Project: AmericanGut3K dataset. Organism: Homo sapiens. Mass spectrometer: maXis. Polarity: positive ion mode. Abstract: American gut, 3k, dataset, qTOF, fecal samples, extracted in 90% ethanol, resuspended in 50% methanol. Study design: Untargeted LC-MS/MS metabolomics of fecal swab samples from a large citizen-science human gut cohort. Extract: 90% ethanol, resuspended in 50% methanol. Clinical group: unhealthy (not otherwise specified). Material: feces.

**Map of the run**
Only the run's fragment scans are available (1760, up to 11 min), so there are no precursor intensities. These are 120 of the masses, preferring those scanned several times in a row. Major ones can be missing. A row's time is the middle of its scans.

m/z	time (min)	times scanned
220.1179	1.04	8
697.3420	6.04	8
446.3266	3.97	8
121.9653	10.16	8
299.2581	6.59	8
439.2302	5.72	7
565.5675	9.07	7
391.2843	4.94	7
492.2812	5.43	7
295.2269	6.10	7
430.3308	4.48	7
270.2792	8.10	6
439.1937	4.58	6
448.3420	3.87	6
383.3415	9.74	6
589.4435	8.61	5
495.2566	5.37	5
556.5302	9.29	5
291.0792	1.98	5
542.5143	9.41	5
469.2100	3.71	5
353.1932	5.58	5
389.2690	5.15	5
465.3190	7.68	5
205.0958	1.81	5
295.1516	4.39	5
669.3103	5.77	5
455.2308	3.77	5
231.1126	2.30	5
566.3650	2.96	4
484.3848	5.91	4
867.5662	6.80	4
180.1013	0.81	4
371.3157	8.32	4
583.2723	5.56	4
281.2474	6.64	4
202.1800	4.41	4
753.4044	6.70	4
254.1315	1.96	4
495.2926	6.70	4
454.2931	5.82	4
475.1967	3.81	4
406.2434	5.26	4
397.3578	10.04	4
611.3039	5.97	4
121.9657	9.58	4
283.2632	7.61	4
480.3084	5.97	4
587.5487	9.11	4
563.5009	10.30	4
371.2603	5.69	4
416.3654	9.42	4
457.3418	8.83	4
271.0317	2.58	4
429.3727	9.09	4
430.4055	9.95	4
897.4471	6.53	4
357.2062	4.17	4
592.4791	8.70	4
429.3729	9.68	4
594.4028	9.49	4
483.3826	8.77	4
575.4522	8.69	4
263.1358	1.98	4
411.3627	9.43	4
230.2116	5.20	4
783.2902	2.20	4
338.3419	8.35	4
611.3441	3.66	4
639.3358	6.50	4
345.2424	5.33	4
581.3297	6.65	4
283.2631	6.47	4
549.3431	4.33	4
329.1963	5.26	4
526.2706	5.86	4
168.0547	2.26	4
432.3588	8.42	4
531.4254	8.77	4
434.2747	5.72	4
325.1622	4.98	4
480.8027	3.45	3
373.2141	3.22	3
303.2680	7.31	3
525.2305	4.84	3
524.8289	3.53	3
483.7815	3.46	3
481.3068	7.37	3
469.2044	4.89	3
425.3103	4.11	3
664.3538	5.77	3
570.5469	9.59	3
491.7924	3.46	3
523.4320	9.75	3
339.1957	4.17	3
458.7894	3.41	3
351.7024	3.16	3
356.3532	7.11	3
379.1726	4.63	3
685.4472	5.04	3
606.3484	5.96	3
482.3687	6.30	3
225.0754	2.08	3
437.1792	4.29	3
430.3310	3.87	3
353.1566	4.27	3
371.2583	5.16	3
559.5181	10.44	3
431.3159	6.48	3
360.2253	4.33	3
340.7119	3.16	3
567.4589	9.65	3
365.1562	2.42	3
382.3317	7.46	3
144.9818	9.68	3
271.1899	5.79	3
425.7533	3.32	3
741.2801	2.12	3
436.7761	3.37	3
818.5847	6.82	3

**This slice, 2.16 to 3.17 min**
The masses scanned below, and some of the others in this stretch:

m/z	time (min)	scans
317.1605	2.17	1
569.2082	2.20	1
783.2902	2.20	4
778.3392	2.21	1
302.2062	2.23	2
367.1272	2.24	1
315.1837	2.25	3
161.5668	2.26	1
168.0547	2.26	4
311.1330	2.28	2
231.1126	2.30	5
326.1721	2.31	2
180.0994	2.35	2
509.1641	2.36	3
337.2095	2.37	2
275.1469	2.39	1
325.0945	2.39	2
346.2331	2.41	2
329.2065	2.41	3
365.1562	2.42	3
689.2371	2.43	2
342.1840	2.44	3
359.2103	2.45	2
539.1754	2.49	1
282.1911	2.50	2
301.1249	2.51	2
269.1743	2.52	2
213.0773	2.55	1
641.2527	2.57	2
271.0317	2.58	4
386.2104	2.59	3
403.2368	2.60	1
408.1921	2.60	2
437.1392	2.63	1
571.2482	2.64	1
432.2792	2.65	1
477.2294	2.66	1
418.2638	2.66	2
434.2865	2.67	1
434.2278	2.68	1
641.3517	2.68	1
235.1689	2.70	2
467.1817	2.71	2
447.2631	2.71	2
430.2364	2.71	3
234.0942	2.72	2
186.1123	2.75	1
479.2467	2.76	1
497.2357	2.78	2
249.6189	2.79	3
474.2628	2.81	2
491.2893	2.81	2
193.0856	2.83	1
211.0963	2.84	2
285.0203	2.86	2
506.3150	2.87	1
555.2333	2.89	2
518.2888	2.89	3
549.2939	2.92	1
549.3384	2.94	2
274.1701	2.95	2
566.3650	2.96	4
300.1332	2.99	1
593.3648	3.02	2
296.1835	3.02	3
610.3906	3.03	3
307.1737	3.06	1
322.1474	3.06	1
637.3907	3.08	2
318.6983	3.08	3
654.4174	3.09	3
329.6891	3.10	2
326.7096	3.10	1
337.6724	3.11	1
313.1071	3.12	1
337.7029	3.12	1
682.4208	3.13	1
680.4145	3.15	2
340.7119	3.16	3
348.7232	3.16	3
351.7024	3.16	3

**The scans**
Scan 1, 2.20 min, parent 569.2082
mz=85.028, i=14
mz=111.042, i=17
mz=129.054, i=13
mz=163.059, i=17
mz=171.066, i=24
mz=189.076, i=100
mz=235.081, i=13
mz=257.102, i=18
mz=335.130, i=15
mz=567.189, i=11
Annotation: By mass alone: 171.066 C9H7N4+, 129.054 C6H9O3+, 85.028 C4H5O2+.

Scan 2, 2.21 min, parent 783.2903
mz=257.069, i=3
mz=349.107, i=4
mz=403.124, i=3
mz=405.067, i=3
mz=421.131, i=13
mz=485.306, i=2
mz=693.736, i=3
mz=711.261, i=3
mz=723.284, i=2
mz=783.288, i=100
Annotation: Unknown.

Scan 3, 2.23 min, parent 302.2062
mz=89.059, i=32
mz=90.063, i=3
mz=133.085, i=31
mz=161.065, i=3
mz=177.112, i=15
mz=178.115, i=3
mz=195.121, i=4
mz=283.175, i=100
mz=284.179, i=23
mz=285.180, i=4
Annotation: Probably not a sample metabolite as such: magnesium adduct ion, MgC16H31O2Na+.

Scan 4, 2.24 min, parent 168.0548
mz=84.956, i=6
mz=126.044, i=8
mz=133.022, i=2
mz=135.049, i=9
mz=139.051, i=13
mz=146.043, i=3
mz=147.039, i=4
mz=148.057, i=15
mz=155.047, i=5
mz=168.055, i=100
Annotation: Neutral losses: C2H2O to 126.044.

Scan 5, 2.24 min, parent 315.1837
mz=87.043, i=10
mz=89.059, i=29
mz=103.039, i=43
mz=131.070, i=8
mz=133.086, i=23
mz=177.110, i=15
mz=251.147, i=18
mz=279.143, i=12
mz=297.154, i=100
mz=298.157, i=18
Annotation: Probably not a sample metabolite as such: magnesium adduct ion, MgC15H31O3S+.

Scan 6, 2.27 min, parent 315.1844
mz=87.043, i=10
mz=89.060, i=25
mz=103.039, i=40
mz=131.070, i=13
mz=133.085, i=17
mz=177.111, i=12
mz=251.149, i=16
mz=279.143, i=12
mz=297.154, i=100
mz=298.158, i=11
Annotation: Probably not a sample metabolite as such: magnesium adduct ion, MgC15H31O3S+.

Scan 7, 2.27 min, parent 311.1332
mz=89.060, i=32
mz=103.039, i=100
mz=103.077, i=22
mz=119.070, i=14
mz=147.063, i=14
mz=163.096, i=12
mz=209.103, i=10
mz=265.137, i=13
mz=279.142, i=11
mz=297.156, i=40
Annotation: Ion formula probably C12H23O9+.
Annotated peaks: m/z 89.060 C4H9O2+; m/z 103.039 C4H7O3+; m/z 119.070 C5H11O3+ loss of C7H12O6; m/z 163.096 C7H15O4+ loss of C5H8O5
Chance of each structure for C12H22O9 [M+H]+: COC(=O)OCCOCCOCCOCCOC(=O)OC, p=0.05; COCCOC(=O)OCCOCCOC(=O)OCCOC, p=0.05; something else, p=0.90

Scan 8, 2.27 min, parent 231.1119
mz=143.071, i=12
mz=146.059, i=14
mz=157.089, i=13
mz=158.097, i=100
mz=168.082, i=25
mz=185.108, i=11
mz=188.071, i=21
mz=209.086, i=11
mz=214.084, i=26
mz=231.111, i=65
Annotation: [M+H]+ of C13H14N2O2; best candidate, uncertain: Tetrahydroharman-3-carboxylic acid, CC1NC(C(=O)O)Cc2c1[nH]c1ccccc21. A better scan would help confirm this.
Annotated peaks: m/z 146.059 C9H8NO+ loss of C4H7NO; m/z 157.089 C11H11N+•; m/z 158.097 C11H12N+ loss of C2H3NO2; m/z 188.071 C11H10NO2+ loss of C2H5N; m/z 231.111 precursor
Chance of each structure for C13H14N2O2 [M+H]+: Tetrahydroharman-3-carboxylic acid, CC1NC(C(=O)O)Cc2c1[nH]c1ccccc21, p=0.70; something else, p=0.30

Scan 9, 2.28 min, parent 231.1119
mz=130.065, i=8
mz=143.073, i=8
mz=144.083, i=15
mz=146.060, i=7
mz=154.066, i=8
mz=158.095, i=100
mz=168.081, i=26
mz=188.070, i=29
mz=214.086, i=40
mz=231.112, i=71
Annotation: The ion is C13H15N2O2+. A better scan would help confirm this.

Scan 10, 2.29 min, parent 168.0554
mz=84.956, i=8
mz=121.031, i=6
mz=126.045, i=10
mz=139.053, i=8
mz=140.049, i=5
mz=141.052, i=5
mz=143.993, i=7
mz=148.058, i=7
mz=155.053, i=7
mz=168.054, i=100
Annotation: Neutral losses: C2H2O to 126.045.

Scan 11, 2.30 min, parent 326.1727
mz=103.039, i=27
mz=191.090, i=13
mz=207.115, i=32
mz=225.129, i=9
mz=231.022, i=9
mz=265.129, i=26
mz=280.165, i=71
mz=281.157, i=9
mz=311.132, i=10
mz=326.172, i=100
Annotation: Ion formula probably C18H25NNaO3+.

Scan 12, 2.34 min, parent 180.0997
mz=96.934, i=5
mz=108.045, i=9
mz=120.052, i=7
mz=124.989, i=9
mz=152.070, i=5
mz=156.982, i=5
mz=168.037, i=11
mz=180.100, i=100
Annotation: Ion formula probably C8H15NNaO2+. A better scan would help confirm this.

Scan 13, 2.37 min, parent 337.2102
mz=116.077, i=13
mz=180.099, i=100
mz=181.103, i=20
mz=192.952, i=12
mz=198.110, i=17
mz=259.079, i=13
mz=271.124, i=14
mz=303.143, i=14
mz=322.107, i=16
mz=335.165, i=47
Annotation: Ion formula probably C16H30N2NaO4+. A better scan would help confirm this. Much of the strong signal is not assigned to this ion.

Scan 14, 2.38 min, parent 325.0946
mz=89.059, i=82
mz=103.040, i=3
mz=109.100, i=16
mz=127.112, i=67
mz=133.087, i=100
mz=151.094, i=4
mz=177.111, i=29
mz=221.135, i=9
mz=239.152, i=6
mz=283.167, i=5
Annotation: By mass alone: 127.112 C8H15O+, 89.059 C4H9O2+. Commonly read as 89.059 (polyethylene glycol unit), though other structures fit.

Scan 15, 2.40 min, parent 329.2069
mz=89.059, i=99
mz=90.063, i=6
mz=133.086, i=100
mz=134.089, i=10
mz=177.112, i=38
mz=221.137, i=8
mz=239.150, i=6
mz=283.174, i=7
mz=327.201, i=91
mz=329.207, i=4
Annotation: By mass alone: 133.086 C6H13O3+, 89.059 C4H9O2+. Commonly read as 133.086 (polyethylene glycol unit), 89.059 (polyethylene glycol unit), though other structures fit.

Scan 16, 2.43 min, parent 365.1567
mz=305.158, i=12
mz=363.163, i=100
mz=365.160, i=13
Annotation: Ion formula probably C14H30KO8+. This ion alone may not settle the call. Much of the strong signal is not assigned to this ion.

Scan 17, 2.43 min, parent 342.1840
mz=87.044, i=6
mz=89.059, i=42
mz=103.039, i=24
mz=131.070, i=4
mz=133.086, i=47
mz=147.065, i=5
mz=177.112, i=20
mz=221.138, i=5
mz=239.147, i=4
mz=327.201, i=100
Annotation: Probably not a sample metabolite as such: magnesium adduct ion, MgC18H28N3S+.

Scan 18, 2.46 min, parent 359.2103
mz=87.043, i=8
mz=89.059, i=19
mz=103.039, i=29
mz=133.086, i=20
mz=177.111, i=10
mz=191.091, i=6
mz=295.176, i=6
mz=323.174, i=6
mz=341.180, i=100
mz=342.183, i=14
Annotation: Probably not a sample metabolite as such: magnesium adduct ion, MgC17H35O4S+.

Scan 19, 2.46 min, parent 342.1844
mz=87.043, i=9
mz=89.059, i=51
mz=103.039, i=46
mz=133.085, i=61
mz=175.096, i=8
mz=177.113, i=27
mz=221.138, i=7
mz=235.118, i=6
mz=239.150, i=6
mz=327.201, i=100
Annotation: Probably not a sample metabolite as such: magnesium adduct ion, MgC18H28N3S+.

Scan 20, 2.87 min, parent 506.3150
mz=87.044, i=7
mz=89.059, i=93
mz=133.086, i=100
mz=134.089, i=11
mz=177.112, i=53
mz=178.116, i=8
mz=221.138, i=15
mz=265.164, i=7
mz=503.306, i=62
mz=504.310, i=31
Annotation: By mass alone: 133.086 C6H13O3+, 89.059 C4H9O2+, 87.044 C4H7O2+. Commonly read as 133.086 (polyethylene glycol unit), 89.059 (polyethylene glycol unit), though other structures fit.

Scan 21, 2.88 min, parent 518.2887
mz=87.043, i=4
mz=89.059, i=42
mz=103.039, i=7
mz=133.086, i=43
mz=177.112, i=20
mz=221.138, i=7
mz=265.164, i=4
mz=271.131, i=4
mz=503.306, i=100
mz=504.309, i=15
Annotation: By mass alone: 133.086 C6H13O3+, 103.039 C4H7O3+, 89.059 C4H9O2+. Commonly read as 133.086 (polyethylene glycol unit), 89.059 (polyethylene glycol unit), though other structures fit.

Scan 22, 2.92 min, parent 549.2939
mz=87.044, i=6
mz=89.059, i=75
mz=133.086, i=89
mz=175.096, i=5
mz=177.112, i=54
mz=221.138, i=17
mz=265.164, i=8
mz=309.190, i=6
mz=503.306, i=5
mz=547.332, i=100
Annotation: By mass alone: 133.086 C6H13O3+, 89.059 C4H9O2+, 87.044 C4H7O2+. Commonly read as 133.086 (polyethylene glycol unit), 89.059 (polyethylene glycol unit), though other structures fit.

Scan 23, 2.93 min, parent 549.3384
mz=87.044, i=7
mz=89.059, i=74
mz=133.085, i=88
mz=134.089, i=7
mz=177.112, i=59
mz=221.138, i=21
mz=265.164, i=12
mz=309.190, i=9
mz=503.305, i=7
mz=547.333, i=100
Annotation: By mass alone: 133.085 C6H13O3+, 89.059 C4H9O2+, 87.044 C4H7O2+. Commonly read as 133.085 (polyethylene glycol unit), 89.059 (polyethylene glycol unit), though other structures fit.

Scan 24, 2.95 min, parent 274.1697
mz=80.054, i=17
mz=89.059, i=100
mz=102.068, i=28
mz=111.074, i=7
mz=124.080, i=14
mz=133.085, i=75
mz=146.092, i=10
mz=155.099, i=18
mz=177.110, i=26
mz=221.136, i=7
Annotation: Unassigned.

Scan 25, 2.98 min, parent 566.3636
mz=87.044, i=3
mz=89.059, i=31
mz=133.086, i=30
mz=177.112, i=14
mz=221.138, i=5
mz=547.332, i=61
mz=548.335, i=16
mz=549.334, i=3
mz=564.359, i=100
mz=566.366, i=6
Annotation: By mass alone: 133.086 C6H13O3+, 89.059 C4H9O2+. Commonly read as 133.086 (polyethylene glycol unit), 89.059 (polyethylene glycol unit), though other structures fit.

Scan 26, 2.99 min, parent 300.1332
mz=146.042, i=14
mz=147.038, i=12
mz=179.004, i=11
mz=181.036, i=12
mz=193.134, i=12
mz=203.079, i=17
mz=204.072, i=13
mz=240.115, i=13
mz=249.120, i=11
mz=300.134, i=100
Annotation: The ion is C16H18N3O3+. A better scan would help confirm this.

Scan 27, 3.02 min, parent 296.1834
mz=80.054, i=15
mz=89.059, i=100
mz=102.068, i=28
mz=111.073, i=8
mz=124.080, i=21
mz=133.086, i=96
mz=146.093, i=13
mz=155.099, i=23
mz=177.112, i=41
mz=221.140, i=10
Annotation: By mass alone: 133.086 C6H13O3+, 89.059 C4H9O2+. Commonly read as 133.086 (polyethylene glycol unit), 89.059 (polyethylene glycol unit), though other structures fit.

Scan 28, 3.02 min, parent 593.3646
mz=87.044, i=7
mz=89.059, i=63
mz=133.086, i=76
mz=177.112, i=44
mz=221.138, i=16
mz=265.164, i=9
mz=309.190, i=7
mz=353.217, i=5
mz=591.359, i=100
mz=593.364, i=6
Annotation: By mass alone: 133.086 C6H13O3+, 89.059 C4H9O2+, 87.044 C4H7O2+. Commonly read as 133.086 (polyethylene glycol unit), 89.059 (polyethylene glycol unit), though other structures fit.

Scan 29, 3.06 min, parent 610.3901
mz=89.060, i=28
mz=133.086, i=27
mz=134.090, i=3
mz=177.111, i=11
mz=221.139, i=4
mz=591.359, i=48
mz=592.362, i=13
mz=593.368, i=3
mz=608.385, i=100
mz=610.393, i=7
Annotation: By mass alone: 133.086 C6H13O3+, 89.060 C4H9O2+. Commonly read as 133.086 (polyethylene glycol unit), 89.060 (polyethylene glycol unit), though other structures fit.

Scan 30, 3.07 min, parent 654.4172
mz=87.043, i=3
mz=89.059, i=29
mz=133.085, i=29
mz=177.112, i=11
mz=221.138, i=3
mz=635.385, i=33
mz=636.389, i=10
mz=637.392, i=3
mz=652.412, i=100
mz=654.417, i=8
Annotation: [M+NH4]+ of C28H58O15, probably HO-PEG14-OH, OCCOCCOCCOCCOCCOCCOCCOCCOCCOCCOCCOCCOCCOCCO. Class: Organooxygen compounds. The selected precursor is its M+2 isotope peak.

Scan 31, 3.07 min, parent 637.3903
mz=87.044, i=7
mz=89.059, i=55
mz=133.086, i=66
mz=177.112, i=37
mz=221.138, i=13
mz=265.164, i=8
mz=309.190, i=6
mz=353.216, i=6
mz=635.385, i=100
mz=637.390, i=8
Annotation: By mass alone: 133.086 C6H13O3+, 89.059 C4H9O2+, 87.044 C4H7O2+. Commonly read as 133.086 (polyethylene glycol unit), 89.059 (polyethylene glycol unit), though other structures fit.

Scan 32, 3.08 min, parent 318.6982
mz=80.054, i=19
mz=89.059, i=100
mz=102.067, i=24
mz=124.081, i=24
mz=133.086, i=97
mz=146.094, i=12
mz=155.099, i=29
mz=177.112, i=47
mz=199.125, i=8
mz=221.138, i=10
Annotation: By mass alone: 89.059 C4H9O2+. Commonly read as 89.059 (polyethylene glycol unit), though other structures fit.

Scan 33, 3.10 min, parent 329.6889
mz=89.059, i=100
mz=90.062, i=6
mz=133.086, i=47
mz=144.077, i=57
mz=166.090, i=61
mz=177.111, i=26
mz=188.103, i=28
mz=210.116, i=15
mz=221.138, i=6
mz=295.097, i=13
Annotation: By mass alone: 89.059 C4H9O2+. Commonly read as 89.059 (polyethylene glycol unit), though other structures fit.

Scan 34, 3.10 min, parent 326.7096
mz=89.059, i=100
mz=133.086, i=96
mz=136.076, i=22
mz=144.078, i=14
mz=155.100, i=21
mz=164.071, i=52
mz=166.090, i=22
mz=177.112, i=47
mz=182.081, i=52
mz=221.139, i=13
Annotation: By mass alone: 89.059 C4H9O2+. Commonly read as 89.059 (polyethylene glycol unit), though other structures fit.

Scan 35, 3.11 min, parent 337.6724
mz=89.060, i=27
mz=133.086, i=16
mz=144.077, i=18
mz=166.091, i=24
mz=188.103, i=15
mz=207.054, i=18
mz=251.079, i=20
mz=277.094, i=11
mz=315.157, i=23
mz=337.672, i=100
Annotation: By mass alone: 133.086 C6H13O3+, 89.060 C4H9O2+. Commonly read as 133.086 (polyethylene glycol unit), 89.060 (polyethylene glycol unit), though other structures fit.

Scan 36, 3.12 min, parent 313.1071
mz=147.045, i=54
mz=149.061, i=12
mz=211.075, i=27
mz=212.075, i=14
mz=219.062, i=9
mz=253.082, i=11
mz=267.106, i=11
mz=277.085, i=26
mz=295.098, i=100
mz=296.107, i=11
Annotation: The ion is C18H17O5+. A better scan would help confirm this.

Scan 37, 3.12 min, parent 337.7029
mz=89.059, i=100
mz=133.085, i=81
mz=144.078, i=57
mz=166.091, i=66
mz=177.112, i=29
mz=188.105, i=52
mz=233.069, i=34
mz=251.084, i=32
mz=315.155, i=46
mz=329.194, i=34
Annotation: By mass alone: 89.059 C4H9O2+. Commonly read as 89.059 (polyethylene glycol unit), though other structures fit.

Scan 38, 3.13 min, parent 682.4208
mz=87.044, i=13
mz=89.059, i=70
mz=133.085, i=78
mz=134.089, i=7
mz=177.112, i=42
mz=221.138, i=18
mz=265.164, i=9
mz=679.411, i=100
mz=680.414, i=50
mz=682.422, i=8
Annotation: Ion C29H64NO16+, likely [M+NH4]+ of C29H60O16; structure open. Class: Organooxygen compounds.
Annotated peaks: m/z 87.044 C4H7O2+; m/z 89.059 C4H9O2+; m/z 133.085 C6H13O3+; m/z 177.112 C8H17O4+; m/z 221.138 C10H21O5+; m/z 265.164 C12H25O6+; m/z 682.422 precursor

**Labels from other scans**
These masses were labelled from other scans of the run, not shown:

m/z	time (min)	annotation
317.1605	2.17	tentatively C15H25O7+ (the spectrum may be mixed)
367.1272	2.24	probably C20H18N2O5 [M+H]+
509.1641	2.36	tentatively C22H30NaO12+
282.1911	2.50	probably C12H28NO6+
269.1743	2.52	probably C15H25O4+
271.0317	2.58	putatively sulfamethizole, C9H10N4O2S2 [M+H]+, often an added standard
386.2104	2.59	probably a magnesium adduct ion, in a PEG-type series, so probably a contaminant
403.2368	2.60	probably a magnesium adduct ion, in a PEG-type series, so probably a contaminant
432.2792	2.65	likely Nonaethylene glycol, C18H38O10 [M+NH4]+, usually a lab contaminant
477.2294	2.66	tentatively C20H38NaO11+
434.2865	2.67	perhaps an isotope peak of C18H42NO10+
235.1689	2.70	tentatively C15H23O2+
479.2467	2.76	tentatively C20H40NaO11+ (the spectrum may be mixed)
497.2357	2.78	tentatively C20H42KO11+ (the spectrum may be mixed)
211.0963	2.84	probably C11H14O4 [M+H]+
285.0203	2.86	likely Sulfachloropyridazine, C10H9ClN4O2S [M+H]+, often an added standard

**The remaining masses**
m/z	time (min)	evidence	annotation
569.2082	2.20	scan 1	unlabelled
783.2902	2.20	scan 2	unlabelled
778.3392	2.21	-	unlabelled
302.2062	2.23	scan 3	probably a magnesium adduct ion
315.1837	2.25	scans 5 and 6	probably a magnesium adduct ion, in a PEG-type series, so probably a contaminant
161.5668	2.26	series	likely an ethoxylated polymer, in a series with steps of C2H4O
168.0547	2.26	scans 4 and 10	unlabelled
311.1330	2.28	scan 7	tentatively C12H23O9+
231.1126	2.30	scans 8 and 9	tentatively Tetrahydroharman-3-carboxylic acid, C13H14N2O2 [M+H]+
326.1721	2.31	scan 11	tentatively C18H25NNaO3+
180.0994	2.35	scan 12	tentatively C8H15NNaO2+
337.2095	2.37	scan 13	tentatively C16H30N2NaO4+ (the spectrum may be mixed)
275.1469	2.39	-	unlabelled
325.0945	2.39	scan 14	unlabelled
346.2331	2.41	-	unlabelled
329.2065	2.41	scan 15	unlabelled
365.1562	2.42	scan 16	tentatively C14H30KO8+ (the spectrum may be mixed)
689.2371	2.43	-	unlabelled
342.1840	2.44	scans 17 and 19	probably a magnesium adduct ion, in a PEG-type series, so probably a contaminant
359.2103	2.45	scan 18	probably a magnesium adduct ion, in a PEG-type series, so probably a contaminant
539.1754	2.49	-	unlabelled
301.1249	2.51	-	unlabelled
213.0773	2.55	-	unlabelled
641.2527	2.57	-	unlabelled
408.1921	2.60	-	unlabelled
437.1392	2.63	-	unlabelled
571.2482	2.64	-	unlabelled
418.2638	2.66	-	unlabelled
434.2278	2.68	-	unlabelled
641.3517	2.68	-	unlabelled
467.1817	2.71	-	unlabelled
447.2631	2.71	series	likely an ethoxylated polymer, in a series with steps of C2H4O
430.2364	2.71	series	likely an ethoxylated polymer, in a series with steps of C2H4O
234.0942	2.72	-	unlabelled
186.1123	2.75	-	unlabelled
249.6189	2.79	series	likely an ethoxylated polymer, in a series with steps of C2H4O
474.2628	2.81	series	likely an ethoxylated polymer, in a series with steps of C2H4O
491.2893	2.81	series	likely an ethoxylated polymer, in a series with steps of C2H4O
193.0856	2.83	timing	probably [M+H-H2O]+ of the molecule that gives 211.0963 (C11H14O4)
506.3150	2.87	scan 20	unlabelled
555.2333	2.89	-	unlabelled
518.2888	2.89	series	likely an ethoxylated polymer, in a series with steps of C2H4O
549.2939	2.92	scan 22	unlabelled
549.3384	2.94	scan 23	unlabelled
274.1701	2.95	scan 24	unlabelled
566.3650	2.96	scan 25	unlabelled
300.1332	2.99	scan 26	probably C16H18N3O3+
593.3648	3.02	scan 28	unlabelled
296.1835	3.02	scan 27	unlabelled
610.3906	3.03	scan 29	unlabelled
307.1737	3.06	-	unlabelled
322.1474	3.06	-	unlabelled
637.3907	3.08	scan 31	unlabelled
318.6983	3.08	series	likely an ethoxylated polymer, in a series with steps of C2H4O
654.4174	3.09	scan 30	perhaps an isotope peak of C28H62NO15+
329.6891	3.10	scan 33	unlabelled
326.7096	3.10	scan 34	unlabelled
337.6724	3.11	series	likely an ethoxylated polymer, in a series with steps of C2H4O
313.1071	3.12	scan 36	probably C18H17O5+
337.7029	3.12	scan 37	unlabelled
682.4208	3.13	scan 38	probably C29H60O16 [M+NH4]+
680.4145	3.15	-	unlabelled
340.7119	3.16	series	likely an ethoxylated polymer, in a series with steps of C2H4O
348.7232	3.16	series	likely an ethoxylated polymer, in a series with steps of C2H4O
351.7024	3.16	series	likely an ethoxylated polymer, in a series with steps of C2H4O

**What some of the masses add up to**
- At 2.84 min, 2 masses probably come from one molecule, C11H14O4: 211.0963 [M+H]+ and 193.0856 [M+H-H2O]+.